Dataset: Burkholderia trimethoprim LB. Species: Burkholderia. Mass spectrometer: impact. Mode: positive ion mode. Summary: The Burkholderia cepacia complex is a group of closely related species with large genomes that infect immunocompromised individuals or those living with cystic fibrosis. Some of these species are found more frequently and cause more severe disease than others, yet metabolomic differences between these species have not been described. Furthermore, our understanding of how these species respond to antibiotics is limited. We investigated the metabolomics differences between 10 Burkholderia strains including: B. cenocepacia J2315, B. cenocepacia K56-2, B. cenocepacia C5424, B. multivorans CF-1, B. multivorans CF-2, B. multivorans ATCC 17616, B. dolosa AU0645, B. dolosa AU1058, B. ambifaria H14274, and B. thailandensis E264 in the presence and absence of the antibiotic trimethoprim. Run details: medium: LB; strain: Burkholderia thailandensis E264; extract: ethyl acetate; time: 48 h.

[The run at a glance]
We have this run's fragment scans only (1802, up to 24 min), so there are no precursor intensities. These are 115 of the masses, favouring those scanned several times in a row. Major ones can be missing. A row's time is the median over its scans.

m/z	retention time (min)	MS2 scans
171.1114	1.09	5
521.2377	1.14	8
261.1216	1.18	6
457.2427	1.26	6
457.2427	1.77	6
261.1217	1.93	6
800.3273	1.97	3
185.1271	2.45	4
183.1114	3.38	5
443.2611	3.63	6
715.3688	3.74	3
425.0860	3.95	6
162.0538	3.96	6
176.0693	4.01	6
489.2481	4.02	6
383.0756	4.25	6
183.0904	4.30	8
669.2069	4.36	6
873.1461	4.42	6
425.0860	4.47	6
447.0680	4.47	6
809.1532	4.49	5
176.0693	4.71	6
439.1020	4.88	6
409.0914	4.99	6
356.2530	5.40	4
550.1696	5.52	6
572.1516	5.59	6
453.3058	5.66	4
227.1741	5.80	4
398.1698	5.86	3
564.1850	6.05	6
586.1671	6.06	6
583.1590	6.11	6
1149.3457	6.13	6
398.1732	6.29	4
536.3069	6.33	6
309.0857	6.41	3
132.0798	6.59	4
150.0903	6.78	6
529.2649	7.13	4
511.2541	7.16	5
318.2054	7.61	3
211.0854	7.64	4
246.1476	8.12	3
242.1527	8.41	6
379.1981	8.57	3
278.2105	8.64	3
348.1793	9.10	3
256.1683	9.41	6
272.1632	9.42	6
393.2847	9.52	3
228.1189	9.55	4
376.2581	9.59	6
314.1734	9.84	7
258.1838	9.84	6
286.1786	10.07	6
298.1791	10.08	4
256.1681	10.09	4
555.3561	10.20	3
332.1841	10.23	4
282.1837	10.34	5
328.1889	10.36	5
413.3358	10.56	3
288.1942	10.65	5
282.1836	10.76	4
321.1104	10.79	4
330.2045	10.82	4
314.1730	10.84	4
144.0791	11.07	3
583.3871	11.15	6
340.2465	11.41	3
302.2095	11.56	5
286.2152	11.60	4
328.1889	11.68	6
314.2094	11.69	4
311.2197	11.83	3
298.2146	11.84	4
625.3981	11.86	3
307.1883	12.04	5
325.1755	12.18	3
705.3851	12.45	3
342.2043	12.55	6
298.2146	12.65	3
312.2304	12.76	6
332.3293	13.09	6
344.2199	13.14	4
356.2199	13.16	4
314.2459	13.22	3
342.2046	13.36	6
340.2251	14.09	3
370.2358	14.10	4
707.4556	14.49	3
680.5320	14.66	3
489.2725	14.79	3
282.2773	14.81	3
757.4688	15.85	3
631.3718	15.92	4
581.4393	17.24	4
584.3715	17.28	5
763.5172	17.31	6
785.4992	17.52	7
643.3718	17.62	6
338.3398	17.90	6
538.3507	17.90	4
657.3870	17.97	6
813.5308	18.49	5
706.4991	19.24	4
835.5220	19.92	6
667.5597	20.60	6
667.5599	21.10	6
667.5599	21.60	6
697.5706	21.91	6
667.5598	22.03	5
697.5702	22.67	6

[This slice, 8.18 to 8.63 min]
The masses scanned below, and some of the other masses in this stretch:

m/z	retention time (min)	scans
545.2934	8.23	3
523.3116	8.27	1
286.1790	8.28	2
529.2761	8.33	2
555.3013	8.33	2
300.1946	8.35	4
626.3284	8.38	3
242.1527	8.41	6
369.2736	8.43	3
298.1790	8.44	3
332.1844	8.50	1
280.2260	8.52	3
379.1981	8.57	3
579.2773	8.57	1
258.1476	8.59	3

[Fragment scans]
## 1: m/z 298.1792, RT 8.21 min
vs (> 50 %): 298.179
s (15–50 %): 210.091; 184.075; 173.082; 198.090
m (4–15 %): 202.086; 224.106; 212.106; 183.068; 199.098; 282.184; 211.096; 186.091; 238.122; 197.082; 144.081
Tentative formulas, best first: C19H24NO2+, score 0.76. If right, neutral C19H23NO2, [M+H]+. Under C19H24NO2+: fragment formulas: 238.122 C16H16NO+, 224.106 C15H14NO+, 212.106 C14H14NO+, 210.091 C14H12NO+, 198.090 C13H12NO+, 186.091 C12H12NO+, 184.075 C12H10NO+, 144.081 C10H10N+. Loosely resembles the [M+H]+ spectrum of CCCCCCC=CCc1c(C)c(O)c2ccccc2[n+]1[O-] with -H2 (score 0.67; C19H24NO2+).

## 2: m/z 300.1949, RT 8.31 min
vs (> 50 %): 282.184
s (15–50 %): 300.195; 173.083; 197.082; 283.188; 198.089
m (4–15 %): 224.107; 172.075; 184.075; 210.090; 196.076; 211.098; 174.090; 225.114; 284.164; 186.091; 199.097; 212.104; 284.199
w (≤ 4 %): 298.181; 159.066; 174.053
Ion C19H26NO2+, likely [M+H]+ of C19H25NO2; structure open. Estimated probability 0.96. Likely class: Quinolines and derivatives.
Peak assignments: 300.195 = C19H26NO2+ precursor; 284.164 = C18H22NO2+ (loss of CH4); 282.184 = C19H24NO+ (loss of H2O); 211.098 = C14H13NO+•; 197.082 = C13H11NO+•; 186.091 = C12H12NO+; 184.075 = C12H10NO+; 174.090 = C11H12NO+; 173.083 = C11H11NO+•; 172.075 = C11H10NO+

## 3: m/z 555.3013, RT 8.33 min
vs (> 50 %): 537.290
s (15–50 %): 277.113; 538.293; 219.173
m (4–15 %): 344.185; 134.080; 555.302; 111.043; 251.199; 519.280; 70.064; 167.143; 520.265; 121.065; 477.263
Precursor loses H2O to 537.290. Tentative formulas, best first: C29H44N2NaO7+, score 0.84. If right, neutral C29H44N2O7, [M+Na]+. Under C29H44N2NaO7+: fragment formulas: 537.290 C29H42N2NaO6+, 344.185 C20H26NO4+, 251.199 C16H27O2+, 219.173 C15H23O+, 167.143 C11H19O+, 134.080 C5H12NO3+, 121.065 C8H9O+, 111.043 C6H7O2+, 70.064 C4H8N+.

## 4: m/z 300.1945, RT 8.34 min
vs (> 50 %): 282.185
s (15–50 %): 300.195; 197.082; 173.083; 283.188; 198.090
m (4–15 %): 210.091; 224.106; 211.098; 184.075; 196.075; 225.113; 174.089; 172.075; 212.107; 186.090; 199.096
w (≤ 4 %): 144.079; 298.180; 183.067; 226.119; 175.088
Ion C19H26NO2+, likely [M+H]+ of C19H25NO2; structure open. Estimated probability 0.96. Likely class: Quinolines and derivatives.
Peak assignments: 300.195 = C19H26NO2+ precursor; 282.185 = C19H24NO+ (loss of H2O); 212.107 = C14H14NO+ (loss of C5H12O); 211.098 = C14H13NO+•; 198.090 = C13H12NO+; 197.082 = C13H11NO+•; 186.090 = C12H12NO+; 184.075 = C12H10NO+; 173.083 = C11H11NO+•; 172.075 = C11H10NO+

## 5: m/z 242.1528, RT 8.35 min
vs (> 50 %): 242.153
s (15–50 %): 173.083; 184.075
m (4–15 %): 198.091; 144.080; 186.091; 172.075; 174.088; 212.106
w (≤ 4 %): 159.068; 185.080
Precursor loses C4H8 to 186.091. Tentative formulas, best first: C16H20NO+, score 0.94. If right, neutral C16H19NO, [M+H]+. Under C16H20NO+: assigned ions: 212.106 C14H14NO+, 198.091 C13H12NO+, 186.091 C12H12NO+, 184.075 C12H10NO+, 172.075 C11H10NO+, 144.080 C10H10N+.

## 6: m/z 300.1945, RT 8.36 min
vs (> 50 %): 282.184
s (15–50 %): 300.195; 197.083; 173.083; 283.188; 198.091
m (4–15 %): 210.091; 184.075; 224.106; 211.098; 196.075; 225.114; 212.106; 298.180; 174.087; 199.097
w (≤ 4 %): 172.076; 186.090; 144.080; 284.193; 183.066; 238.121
Ion C19H26NO2+, likely [M+H]+ of C19H25NO2; structure open. Estimated probability 0.96. Likely class: Quinolines and derivatives.
Peak assignments: 300.195 = C19H26NO2+ precursor; 282.184 = C19H24NO+ (loss of H2O); 212.106 = C14H14NO+ (loss of C5H12O); 198.091 = C13H12NO+; 197.083 = C13H11NO+•; 184.075 = C12H10NO+; 173.083 = C11H11NO+•

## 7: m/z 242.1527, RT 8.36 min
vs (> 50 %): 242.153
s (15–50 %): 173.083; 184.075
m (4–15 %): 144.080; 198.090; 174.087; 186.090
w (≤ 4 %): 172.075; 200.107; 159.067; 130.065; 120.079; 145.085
The ion is best explained as C16H20NO+.
Peak assignments: 242.153 = C16H20NO+ precursor; 200.107 = C13H14NO+ (loss of C3H6); 198.090 = C13H12NO+ (loss of C3H8); 186.090 = C12H12NO+ (loss of C4H8); 184.075 = C12H10NO+ (loss of C4H10); 173.083 = C11H11NO+•; 172.075 = C11H10NO+ (loss of C5H10); 144.080 = C10H10N+ (loss of C6H10O); 130.065 = C9H8N+; 120.079 = C8H10N+

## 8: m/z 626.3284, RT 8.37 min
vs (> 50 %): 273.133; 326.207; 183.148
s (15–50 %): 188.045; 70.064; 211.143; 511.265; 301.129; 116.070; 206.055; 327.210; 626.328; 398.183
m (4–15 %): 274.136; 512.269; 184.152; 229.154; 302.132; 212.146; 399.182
Ion C31H44N7O7+, likely [M+H]+ of C31H43N7O7; structure open. Estimated probability 0.75.
Peak assignments: 626.328 = C31H44N7O7+ precursor; 398.183 = C22H26N2O5+•; 301.129 = C15H17N4O3+; 273.133 = C14H17N4O2+; 229.154 = C11H21N2O3+; 211.143 = C11H19N2O2+; 206.055 = C9H8N3O3+; 188.045 = C9H6N3O2+; 183.148 = C10H19N2O+; 116.070 = C5H10NO2+; 70.064 = C4H8N+

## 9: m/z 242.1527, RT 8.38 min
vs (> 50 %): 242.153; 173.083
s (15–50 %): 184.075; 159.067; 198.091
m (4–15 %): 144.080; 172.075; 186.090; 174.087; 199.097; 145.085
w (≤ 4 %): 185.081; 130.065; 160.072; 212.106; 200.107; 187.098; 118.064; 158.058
Precursor loses C4H8 to 186.090. Tentative formulas, best first: C16H20NO+, score 0.96. If right, neutral C16H19NO, [M+H]+. Under C16H20NO+: assigned ions: 212.106 C14H14NO+, 198.091 C13H12NO+, 186.090 C12H12NO+, 184.075 C12H10NO+, 172.075 C11H10NO+, 144.080 C10H10N+, 130.065 C9H8N+.

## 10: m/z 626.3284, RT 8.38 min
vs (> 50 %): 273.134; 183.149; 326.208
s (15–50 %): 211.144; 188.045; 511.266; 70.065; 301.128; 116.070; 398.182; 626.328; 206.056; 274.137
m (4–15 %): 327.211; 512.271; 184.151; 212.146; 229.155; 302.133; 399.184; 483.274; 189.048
Ion C31H44N7O7+, likely [M+H]+ of C31H43N7O7; structure open. Estimated probability 0.75.
Peak assignments: 626.328 = C31H44N7O7+ precursor; 483.274 = C30H35N4O2+; 398.182 = C22H26N2O5+•; 326.208 = C17H24N7+; 301.128 = C15H17N4O3+; 273.134 = C14H17N4O2+; 206.056 = C9H8N3O3+; 188.045 = C9H6N3O2+; 183.149 = C10H19N2O+; 116.070 = C5H10NO2+; 70.065 = C4H8N+

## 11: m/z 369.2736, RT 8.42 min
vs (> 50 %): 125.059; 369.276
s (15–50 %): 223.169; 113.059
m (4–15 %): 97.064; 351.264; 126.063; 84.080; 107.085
Fragments with one fitting formula: 125.059 C7H9O2+, 113.059 C6H9O2+, 97.064 C6H9O+, 84.080 C5H10N+. Tentative formulas, best first: C20H37N2O4+, score 0.44; C23H38NaO2+, score 0.24.

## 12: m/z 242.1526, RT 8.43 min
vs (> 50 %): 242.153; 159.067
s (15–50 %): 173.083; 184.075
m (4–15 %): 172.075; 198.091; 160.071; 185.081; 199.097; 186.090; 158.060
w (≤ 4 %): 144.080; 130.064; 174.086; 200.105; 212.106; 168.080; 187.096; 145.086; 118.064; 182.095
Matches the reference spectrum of 2-(hept-2-en-1-yl)quinolin-4(1H)-one. Formula C16H19NO, ion [M+H]+, structure c1c(CC=CCCCC)[nH]c2ccccc2c1=O. Belongs to Organoheterocyclic compounds / Quinolines and derivatives.
Peak assignments: 242.153 = C16H20NO+ precursor; 212.106 = C14H14NO+ (loss of C2H6); 200.105 = C13H14NO+ (loss of C3H6); 198.091 = C13H12NO+ (loss of C3H8); 186.090 = C12H12NO+ from *C=CCc1cc(=O)c2ccccc2[nH]1; 184.075 = C12H10NO+ from *C=CCc1cc(=O)c2ccccc2[nH]1; 173.083 = C11H11NO+•; 172.075 = C11H10NO+ (loss of C5H10); 159.067 = C10H9NO+•; 158.060 = C10H8NO+ from *Cc1cc(=O)c2ccccc2[nH]1; 144.080 = C10H10N+ (loss of C6H10O); 130.064 = C9H8N+

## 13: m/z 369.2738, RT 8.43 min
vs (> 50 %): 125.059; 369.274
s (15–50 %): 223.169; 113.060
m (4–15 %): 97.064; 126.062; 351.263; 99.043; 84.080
Ion C20H37N2O4+, likely [M+H]+ of C20H36N2O4; structure open. Estimated probability 0.77.
Peak assignments: 369.274 = C20H37N2O4+ precursor; 351.263 = C20H35N2O3+ (loss of H2O); 125.059 = C7H9O2+; 113.060 = C6H9O2+; 99.043 = C5H7O2+; 97.064 = C6H9O+; 84.080 = C5H10N+

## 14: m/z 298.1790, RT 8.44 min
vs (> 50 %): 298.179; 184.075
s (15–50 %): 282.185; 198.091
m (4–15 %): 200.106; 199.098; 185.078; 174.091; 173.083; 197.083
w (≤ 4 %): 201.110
Tentative formulas, best first: C19H24NO2+, score 0.87. If right, neutral C19H23NO2, [M+H]+. Under C19H24NO2+: assigned product ions: 200.106 C13H14NO+, 198.091 C13H12NO+, 184.075 C12H10NO+, 174.091 C11H12NO+.

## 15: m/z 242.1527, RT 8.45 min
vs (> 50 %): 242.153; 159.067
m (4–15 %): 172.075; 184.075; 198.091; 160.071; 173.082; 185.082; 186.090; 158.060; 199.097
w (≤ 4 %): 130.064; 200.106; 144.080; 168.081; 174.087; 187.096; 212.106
Putatively 2-(hept-2-en-1-yl)quinolin-4(1H)-one (C16H19NO, [M+H]+): c1(=O)cc(CC=CCCCC)[nH]c2ccccc12. Belongs to Quinolines and derivatives.
Peak assignments: 242.153 = C16H20NO+ precursor; 212.106 = C14H14NO+ (loss of C2H6); 200.106 = C13H14NO+ (loss of C3H6); 198.091 = C13H12NO+ (loss of C3H8); 186.090 = C12H12NO+ from *C=CCc1cc(=O)c2ccccc2[nH]1; 184.075 = C12H10NO+ from *C=CCc1cc(=O)c2ccccc2[nH]1; 173.082 = C11H11NO+•; 172.075 = C11H10NO+ (loss of C5H10); 159.067 = C10H9NO+•; 158.060 = C10H8NO+ from *Cc1cc(=O)c2ccccc2[nH]1; 144.080 = C10H10N+ (loss of C6H10O); 130.064 = C9H8N+

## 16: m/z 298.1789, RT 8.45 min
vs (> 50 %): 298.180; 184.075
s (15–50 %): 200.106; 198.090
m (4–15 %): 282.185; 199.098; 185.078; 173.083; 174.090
Tentative formulas, best first: C19H24NO2+, score 0.88. If right, neutral C19H23NO2, [M+H]+. Under C19H24NO2+: assigned ions: 200.106 C13H14NO+, 198.090 C13H12NO+, 184.075 C12H10NO+, 174.090 C11H12NO+.

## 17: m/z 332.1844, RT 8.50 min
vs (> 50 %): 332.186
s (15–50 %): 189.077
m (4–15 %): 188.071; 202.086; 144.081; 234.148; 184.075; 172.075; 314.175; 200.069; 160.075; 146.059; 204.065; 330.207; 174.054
Precursor loses H2O to 314.175. Fragments with one fitting formula: 144.081 C10H10N+.

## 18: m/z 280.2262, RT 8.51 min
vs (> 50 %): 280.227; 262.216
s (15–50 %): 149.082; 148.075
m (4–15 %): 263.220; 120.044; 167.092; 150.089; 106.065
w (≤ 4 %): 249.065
Ion C17H30NO2+, likely [M+H]+ of C17H29NO2; structure open. Estimated probability 0.88.
Peak assignments: 280.227 = C17H30NO2+ precursor; 262.216 = C17H28NO+ (loss of H2O); 167.092 = C9H13NO2+•; 149.082 = C9H11NO+•; 148.075 = C9H10NO+; 120.044 = C7H6NO+; 106.065 = C7H8N+

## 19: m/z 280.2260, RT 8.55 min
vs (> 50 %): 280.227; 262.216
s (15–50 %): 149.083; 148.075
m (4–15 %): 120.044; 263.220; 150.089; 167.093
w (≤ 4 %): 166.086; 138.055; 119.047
Ion C17H30NO2+, likely [M+H]+ of C17H29NO2; structure open.

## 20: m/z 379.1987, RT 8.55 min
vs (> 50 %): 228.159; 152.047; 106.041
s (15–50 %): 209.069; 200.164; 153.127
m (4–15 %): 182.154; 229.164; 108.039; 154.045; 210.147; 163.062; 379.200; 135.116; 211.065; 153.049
Fragments with one fitting formula: 153.127 C10H17O+, 135.116 C10H15+.

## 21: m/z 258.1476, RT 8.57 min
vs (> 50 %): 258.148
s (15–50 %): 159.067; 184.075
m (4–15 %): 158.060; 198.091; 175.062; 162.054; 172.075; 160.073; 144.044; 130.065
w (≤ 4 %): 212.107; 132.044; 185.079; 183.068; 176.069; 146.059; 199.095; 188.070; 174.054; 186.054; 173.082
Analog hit: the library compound | CCCCCC=CCc1c(C)c(O)c2ccccc2[n+]1[O-] | [M+H]+ | delta -28.0313 | -C2H4. Ion C16H20NO2+, neutral C16H19NO2.
Peak assignments: 258.148 = C16H20NO2+ precursor; 212.107 = C14H14NO+ (loss of C2H6O); 198.091 = C13H12NO+ (loss of C3H8O); 188.070 = C11H10NO2+ (loss of C5H10); 186.054 = C11H8NO2+ (loss of C5H12); 184.075 = C12H10NO+ (loss of C4H10O); 183.068 = C12H9NO+•; 176.069 = C10H10NO2+ (loss of C6H10); 175.062 = C10H9NO2+•; 174.054 = C10H8NO2+ (loss of C6H12); 172.075 = C11H10NO+ (loss of C5H10O); 162.054 = C9H8NO2+ (loss of C7H12); 159.067 = C10H9NO+•; 158.060 = C10H8NO+; 146.059 = C9H8NO+; 144.044 = C9H6NO+; 132.044 = C8H6NO+; 130.065 = C9H8N+

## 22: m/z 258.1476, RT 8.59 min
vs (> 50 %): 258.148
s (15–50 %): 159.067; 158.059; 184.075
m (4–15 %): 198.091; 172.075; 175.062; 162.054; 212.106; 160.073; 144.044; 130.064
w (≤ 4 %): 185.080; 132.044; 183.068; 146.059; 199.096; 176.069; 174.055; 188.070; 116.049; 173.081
Level 4: C16H19NO2 | [M+H]+.
Peak assignments: 258.148 = C16H20NO2+ precursor; 212.106 = C14H14NO+ (loss of C2H6O); 198.091 = C13H12NO+ (loss of C3H8O); 188.070 = C11H10NO2+ (loss of C5H10); 184.075 = C12H10NO+ (loss of C4H10O); 183.068 = C12H9NO+•; 176.069 = C10H10NO2+ (loss of C6H10); 175.062 = C10H9NO2+•; 174.055 = C10H8NO2+ (loss of C6H12); 172.075 = C11H10NO+ (loss of C5H10O); 162.054 = C9H8NO2+ (loss of C7H12); 159.067 = C10H9NO+•; 158.059 = C10H8NO+; 146.059 = C9H8NO+; 144.044 = C9H6NO+; 132.044 = C8H6NO+; 130.064 = C9H8N+; 116.049 = C8H6N+

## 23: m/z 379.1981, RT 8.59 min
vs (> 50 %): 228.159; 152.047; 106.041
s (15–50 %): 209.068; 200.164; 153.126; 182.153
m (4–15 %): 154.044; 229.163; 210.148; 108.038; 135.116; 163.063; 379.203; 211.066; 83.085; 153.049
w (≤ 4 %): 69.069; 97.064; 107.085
Fragments with one fitting formula: 153.126 C10H17O+, 135.116 C10H15+.

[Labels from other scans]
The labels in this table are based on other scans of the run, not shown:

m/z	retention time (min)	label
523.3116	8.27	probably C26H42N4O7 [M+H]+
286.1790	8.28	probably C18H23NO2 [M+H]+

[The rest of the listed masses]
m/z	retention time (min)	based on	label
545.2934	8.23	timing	probably [M+Na]+ of the molecule that gives 523.3116 (C26H42N4O7)
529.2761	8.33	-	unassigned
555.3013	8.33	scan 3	unassigned
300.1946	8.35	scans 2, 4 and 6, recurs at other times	probably C19H25NO2 [M+H]+ (perhaps background, or a peak's tail)
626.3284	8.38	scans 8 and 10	probably C31H43N7O7 [M+H]+
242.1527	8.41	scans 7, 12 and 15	putatively 2-(hept-2-en-1-yl)quinolin-4(1H)-one, C16H19NO [M+H]+
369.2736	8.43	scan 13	probably C20H36N2O4 [M+H]+
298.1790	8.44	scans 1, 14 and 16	unassigned
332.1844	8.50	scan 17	unassigned
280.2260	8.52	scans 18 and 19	probably C17H29NO2 [M+H]+
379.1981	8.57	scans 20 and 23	unassigned
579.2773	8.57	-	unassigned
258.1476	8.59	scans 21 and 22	probably C16H19NO2 [M+H]+

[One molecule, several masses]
- At 8.27 min, 2 masses probably come from one molecule, C26H42N4O7: 523.3116 [M+H]+ and 545.2934 [M+Na]+.